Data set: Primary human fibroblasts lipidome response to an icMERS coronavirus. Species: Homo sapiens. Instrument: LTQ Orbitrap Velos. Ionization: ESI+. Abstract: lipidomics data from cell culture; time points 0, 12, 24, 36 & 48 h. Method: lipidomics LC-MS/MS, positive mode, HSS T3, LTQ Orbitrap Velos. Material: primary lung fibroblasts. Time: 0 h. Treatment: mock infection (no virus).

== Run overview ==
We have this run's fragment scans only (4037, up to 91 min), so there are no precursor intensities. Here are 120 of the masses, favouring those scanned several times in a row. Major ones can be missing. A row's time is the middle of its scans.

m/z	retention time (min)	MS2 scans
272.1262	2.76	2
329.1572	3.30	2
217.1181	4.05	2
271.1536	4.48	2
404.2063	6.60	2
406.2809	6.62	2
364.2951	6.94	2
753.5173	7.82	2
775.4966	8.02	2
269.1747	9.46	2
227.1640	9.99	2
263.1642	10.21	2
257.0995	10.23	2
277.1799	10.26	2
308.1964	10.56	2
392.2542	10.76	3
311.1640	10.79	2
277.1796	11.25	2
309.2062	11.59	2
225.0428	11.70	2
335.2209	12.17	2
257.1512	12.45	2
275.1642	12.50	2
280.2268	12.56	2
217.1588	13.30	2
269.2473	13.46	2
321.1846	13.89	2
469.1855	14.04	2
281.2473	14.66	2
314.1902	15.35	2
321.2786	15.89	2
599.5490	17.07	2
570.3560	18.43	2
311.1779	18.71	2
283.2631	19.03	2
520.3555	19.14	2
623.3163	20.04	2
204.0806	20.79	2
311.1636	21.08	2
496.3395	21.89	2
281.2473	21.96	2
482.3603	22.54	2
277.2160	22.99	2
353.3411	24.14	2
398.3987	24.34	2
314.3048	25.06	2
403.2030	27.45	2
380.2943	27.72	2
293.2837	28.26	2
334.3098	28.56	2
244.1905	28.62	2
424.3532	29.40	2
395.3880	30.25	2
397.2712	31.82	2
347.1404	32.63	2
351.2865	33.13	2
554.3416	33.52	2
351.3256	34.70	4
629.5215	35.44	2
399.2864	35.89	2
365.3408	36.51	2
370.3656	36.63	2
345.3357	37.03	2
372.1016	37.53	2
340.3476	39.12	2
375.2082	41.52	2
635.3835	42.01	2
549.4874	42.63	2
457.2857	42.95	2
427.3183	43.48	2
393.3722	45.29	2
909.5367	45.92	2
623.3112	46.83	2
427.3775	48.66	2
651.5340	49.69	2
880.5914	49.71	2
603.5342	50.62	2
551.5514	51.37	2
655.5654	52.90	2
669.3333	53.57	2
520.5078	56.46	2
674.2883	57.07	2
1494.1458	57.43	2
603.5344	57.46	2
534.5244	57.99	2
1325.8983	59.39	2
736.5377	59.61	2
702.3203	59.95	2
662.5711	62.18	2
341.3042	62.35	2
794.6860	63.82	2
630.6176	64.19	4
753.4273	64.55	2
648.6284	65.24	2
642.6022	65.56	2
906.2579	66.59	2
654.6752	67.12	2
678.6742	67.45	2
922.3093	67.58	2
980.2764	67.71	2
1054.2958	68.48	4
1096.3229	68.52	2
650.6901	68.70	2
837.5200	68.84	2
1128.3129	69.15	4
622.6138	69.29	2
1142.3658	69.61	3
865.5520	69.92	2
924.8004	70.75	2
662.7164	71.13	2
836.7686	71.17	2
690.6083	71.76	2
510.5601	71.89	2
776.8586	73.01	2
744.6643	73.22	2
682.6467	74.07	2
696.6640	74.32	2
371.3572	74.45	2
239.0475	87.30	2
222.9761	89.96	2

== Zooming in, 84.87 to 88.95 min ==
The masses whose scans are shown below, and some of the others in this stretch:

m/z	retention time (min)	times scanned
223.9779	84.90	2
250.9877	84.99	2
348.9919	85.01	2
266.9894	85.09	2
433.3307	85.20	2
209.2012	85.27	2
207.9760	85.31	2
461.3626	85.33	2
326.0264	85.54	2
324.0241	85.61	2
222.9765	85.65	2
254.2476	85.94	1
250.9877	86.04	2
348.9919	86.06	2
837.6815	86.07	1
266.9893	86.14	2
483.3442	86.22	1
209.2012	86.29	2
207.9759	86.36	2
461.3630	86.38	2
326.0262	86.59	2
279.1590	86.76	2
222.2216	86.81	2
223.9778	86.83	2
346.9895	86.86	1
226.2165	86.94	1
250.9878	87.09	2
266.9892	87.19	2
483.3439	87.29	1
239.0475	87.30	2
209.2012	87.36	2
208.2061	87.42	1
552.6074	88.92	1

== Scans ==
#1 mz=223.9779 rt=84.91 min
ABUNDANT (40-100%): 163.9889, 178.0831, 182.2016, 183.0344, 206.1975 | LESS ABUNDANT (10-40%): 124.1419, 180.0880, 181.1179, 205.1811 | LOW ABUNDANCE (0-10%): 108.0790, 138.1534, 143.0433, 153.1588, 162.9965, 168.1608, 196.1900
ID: Likely inorganic or metal-containing ion. This scan alone may not settle the call. Confidence 0.78.

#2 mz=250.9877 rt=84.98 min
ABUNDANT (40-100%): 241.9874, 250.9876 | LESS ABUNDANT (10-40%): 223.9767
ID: Likely inorganic or metal-containing ion. Confidence 0.80.

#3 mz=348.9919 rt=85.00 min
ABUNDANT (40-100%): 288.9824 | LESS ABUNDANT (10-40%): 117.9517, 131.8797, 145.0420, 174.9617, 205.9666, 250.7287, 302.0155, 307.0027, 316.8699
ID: Likely inorganic or metal-containing ion. Confidence 0.65.

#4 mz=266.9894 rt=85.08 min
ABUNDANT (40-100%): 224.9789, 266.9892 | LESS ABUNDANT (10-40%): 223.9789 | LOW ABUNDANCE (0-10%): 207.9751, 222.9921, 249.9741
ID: Likely inorganic or metal-containing ion. Confidence 0.80.

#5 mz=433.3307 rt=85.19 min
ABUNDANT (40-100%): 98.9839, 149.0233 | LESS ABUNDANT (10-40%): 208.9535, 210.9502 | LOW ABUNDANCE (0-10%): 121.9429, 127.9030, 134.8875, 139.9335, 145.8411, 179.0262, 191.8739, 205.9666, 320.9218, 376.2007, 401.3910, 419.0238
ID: Ion formula probably C27H45O4+. This scan alone may not settle the call. Some main peaks are unassigned, so the spectrum may be mixed.

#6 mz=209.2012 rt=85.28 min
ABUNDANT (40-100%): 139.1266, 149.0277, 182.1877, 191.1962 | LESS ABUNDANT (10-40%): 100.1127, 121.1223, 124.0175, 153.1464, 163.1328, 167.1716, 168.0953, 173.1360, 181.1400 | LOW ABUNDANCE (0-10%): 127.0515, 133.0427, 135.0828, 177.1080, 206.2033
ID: Composition C13H25N2+; not identified further. This scan alone may not settle the call. Some main peaks are unassigned, so the spectrum may be mixed.

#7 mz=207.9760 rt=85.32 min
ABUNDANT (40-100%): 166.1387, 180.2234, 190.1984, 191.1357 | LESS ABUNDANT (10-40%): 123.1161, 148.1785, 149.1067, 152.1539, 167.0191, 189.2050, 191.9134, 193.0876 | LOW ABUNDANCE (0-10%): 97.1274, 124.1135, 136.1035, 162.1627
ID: No confident formula. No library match.

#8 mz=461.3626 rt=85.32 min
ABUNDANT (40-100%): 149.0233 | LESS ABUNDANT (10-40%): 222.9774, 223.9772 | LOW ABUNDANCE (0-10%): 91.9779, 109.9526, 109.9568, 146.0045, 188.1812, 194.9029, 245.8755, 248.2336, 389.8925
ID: Ion formula probably C29H49O4+. This scan alone may not settle the call. Confidence 0.80.
Peak formulas, by exact mass: 149.0233 C8H5O3+
Chance of each structure for C29H48O4 [M+H]+: 1-O-decyl 2-O-undecyl benzene-1,2-dicarboxylate, CCCCCCCCCCCOC(=O)c1ccccc1C(=O)OCCCCCCCCCC, p=0.14; 1-O-decyl 2-O-(9-methyldecyl) benzene-1,2-dicarboxylate, CCCCCCCCCCOC(=O)c1ccccc1C(=O)OCCCCCCCCC(C)C, p=0.06; 2-O-(8-methylnonyl) 1-O-undecyl benzene-1,2-dicarboxylate, CCCCCCCCCCCOC(=O)c1ccccc1C(=O)OCCCCCCCC(C)C, p=0.04; CCCCCCCCCCCCCCOC(=O)c1ccccc1C(=O)OC(C)CCC(C)C, p=0.03; 1-O-hexadecyl 2-O-(3-methylbutyl) benzene-1,2-dicarboxylate, CCCCCCCCCCCCCCCCOC(=O)c1ccccc1C(=O)OCCC(C)C, p=0.03; none of these, p=0.70

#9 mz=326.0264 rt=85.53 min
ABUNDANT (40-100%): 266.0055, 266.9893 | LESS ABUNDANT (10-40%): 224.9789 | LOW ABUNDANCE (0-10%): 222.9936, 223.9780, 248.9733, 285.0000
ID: Losses from the precursor: C2H4O2 to 266.0055. Candidate ion formulas, none certain: C14H7F3NO5+, score 0.33. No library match.

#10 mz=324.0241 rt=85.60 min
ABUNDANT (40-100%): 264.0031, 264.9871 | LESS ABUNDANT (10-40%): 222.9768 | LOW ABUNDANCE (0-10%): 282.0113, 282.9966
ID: Losses from the precursor: C2H4O2 to 264.0031. Candidate ion formulas, none certain: C8H16KNO8P+, score 0.36. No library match.

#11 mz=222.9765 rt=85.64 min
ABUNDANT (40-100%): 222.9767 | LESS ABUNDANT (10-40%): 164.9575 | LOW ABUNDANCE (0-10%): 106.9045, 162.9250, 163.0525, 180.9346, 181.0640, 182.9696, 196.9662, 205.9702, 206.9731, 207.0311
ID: Likely inorganic or metal-containing ion. Confidence 0.80.

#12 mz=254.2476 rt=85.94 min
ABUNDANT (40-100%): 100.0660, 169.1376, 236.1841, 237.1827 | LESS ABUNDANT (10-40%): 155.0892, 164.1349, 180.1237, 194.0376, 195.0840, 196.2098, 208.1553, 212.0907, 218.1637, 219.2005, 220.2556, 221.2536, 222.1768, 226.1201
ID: Ion formula probably C16H32NO+. Some main peaks are unassigned, so the spectrum may be mixed.

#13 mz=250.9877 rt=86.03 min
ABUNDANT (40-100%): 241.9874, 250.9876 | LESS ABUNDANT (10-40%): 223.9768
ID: Likely inorganic or metal-containing ion. Confidence 0.80.

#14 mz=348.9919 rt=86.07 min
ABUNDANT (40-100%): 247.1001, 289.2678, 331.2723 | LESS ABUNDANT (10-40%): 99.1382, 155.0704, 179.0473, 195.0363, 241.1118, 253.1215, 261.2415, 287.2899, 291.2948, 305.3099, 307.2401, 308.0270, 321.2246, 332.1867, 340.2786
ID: No confident formula. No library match.

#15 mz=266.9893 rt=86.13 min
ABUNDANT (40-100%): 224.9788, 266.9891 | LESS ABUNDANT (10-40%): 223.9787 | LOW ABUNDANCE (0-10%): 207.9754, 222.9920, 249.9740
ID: Likely inorganic or metal-containing ion. Confidence 0.80.

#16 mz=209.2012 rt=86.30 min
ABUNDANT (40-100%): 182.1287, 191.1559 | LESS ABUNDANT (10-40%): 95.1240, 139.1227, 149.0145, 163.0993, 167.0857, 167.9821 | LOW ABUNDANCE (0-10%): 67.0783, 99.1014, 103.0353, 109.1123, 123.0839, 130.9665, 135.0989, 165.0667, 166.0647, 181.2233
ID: Composition C13H25N2+; not identified further. This scan alone may not settle the call. Some main peaks are unassigned, so the spectrum may be mixed.

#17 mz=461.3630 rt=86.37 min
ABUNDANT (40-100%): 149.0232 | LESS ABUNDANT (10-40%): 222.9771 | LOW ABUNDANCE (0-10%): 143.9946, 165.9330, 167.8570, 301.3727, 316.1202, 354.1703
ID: Ion formula probably C29H49O4+. Confidence 0.57.
Peak formulas, by exact mass: 149.0232 C8H5O3+
Chance of each structure for C29H48O4 [M+H]+: 1-O-decyl 2-O-undecyl benzene-1,2-dicarboxylate, CCCCCCCCCCCOC(=O)c1ccccc1C(=O)OCCCCCCCCCC, p=0.20; 1-O-decyl 2-O-(9-methyldecyl) benzene-1,2-dicarboxylate, CCCCCCCCCCOC(=O)c1ccccc1C(=O)OCCCCCCCCC(C)C, p=0.05; none of these, p=0.75

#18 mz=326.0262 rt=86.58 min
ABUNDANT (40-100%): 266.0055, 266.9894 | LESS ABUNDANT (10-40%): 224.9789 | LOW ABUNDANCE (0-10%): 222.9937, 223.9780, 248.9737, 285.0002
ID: Losses from the precursor: C2H4O2 to 266.0055. Candidate ion formulas, none certain: C14H7F3NO5+, score 0.18. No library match.

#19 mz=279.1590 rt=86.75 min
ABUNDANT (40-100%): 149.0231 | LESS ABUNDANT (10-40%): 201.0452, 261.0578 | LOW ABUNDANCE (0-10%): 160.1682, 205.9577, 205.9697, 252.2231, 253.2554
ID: C16H23O4+; most likely C16H22O4 as [M+H]+. No structure assigned. Confidence 0.79. Likely class: Benzene and substituted derivatives.
Peak formulas, by exact mass: 149.0231 C8H5O3+
Chance of each structure for C16H22O4 [M+H]+: Octyl hydrogen phthalate, CCCCCCCCOC(=O)c1ccccc1C(=O)O, p=0.21; Diisobutyl phthalate, CC(C)COC(=O)c1ccccc1C(=O)OCC(C)C, p=0.05; Dibutyl phthalate, CCCCOC(=O)c1ccccc1C(=O)OCCCC, p=0.05; none of these, p=0.69

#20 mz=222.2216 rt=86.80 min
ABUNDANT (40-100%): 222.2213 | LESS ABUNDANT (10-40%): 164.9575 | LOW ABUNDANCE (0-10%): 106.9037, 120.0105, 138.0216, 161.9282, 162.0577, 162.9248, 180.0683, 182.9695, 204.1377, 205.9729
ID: Ion formula probably C15H28N+. Another ion of the same compound would help confirm this.

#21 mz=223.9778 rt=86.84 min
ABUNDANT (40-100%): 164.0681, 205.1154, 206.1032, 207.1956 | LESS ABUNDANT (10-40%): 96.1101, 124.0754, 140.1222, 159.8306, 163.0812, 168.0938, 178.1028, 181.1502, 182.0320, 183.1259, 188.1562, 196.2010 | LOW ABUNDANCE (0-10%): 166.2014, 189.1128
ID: Likely inorganic or metal-containing ion. This scan alone may not settle the call. Confidence 0.78.

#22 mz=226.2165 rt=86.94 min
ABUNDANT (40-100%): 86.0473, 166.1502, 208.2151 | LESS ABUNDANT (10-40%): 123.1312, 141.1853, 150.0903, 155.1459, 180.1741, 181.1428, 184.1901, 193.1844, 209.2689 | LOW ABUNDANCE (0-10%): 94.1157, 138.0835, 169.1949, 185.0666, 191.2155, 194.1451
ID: Losses from the precursor: C2H6O to 180.1741. Small ions: 169.1949 C12H25+. No confident formula. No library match.

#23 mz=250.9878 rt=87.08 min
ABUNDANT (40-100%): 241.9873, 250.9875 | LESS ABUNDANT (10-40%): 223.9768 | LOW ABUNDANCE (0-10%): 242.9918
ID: Likely inorganic or metal-containing ion. This scan alone may not settle the call. Confidence 0.78.

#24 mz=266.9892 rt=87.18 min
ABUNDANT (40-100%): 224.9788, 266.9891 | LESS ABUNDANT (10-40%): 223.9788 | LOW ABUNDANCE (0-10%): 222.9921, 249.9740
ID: Likely inorganic or metal-containing ion. Confidence 0.80.

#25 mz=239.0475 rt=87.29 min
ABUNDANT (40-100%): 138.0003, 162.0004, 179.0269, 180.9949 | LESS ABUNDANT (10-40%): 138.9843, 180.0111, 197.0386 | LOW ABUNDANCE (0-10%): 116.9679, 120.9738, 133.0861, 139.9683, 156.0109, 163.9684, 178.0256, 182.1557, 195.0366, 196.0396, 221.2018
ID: Losses from the precursor: C2H4O2 to 179.0269. Candidate ion formulas, none certain: C10H11N2O3S+, score 0.45. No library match.

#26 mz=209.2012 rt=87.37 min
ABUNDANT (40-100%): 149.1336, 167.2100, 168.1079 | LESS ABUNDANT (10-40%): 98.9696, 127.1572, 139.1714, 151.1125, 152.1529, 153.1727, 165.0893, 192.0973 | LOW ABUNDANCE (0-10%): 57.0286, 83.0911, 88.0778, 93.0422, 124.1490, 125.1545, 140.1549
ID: Composition C13H25N2+; not identified further. This scan alone may not settle the call.

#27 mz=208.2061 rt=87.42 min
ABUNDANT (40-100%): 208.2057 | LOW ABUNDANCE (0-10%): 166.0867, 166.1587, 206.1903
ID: Composition C14H26N+; not identified further.

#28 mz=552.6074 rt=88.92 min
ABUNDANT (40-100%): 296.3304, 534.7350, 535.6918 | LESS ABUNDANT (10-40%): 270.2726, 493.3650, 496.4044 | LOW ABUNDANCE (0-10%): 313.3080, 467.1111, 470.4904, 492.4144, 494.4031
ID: Ion formula probably C37H78NO+.

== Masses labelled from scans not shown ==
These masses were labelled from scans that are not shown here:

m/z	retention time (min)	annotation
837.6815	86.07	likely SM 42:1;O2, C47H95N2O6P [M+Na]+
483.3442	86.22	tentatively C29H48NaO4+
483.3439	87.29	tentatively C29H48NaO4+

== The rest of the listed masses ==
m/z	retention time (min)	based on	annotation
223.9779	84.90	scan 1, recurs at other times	probably an inorganic or metal-containing ion (perhaps background, or a peak's tail)
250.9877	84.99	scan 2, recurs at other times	probably an inorganic or metal-containing ion (perhaps background, or a peak's tail)
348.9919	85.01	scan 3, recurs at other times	probably an inorganic or metal-containing ion (perhaps background, or a peak's tail)
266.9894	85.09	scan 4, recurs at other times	probably an inorganic or metal-containing ion (perhaps background, or a peak's tail)
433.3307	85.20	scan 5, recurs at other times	tentatively C27H45O4+ (the spectrum may be mixed) (perhaps background, or a peak's tail)
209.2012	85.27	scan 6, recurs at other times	probably C13H25N2+ (the spectrum may be mixed) (perhaps background, or a peak's tail)
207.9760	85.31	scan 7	unknown
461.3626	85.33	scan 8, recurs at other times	tentatively C29H49O4+ (perhaps background, or a peak's tail)
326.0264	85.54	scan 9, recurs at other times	unknown (perhaps background, or a peak's tail)
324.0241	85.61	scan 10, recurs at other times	unknown (perhaps background, or a peak's tail)
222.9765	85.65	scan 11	probably an inorganic or metal-containing ion
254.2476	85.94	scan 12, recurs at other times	tentatively C16H32NO+ (the spectrum may be mixed) (perhaps background, or a peak's tail)
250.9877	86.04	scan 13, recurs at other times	probably an inorganic or metal-containing ion (perhaps background, or a peak's tail)
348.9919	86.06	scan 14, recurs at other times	unknown (perhaps background, or a peak's tail)
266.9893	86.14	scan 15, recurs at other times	probably an inorganic or metal-containing ion (perhaps background, or a peak's tail)
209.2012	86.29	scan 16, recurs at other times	probably C13H25N2+ (the spectrum may be mixed) (perhaps background, or a peak's tail)
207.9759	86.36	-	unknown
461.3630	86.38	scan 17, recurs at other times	tentatively C29H49O4+ (perhaps background, or a peak's tail)
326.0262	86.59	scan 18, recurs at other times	unknown (perhaps background, or a peak's tail)
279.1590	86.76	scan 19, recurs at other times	probably C16H22O4 [M+H]+ (perhaps background, or a peak's tail)
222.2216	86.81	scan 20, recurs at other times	tentatively C15H28N+ (perhaps background, or a peak's tail)
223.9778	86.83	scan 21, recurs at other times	probably an inorganic or metal-containing ion (perhaps background, or a peak's tail)
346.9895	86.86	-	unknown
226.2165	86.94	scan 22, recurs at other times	unknown (perhaps background, or a peak's tail)
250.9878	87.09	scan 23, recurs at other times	probably an inorganic or metal-containing ion (perhaps background, or a peak's tail)
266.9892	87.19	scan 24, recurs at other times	probably an inorganic or metal-containing ion (perhaps background, or a peak's tail)
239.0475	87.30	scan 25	unknown
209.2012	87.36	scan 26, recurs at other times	probably C13H25N2+ (perhaps background, or a peak's tail)
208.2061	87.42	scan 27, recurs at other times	probably C14H26N+ (perhaps background, or a peak's tail)
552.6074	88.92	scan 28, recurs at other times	tentatively C37H78NO+ (perhaps background, or a peak's tail)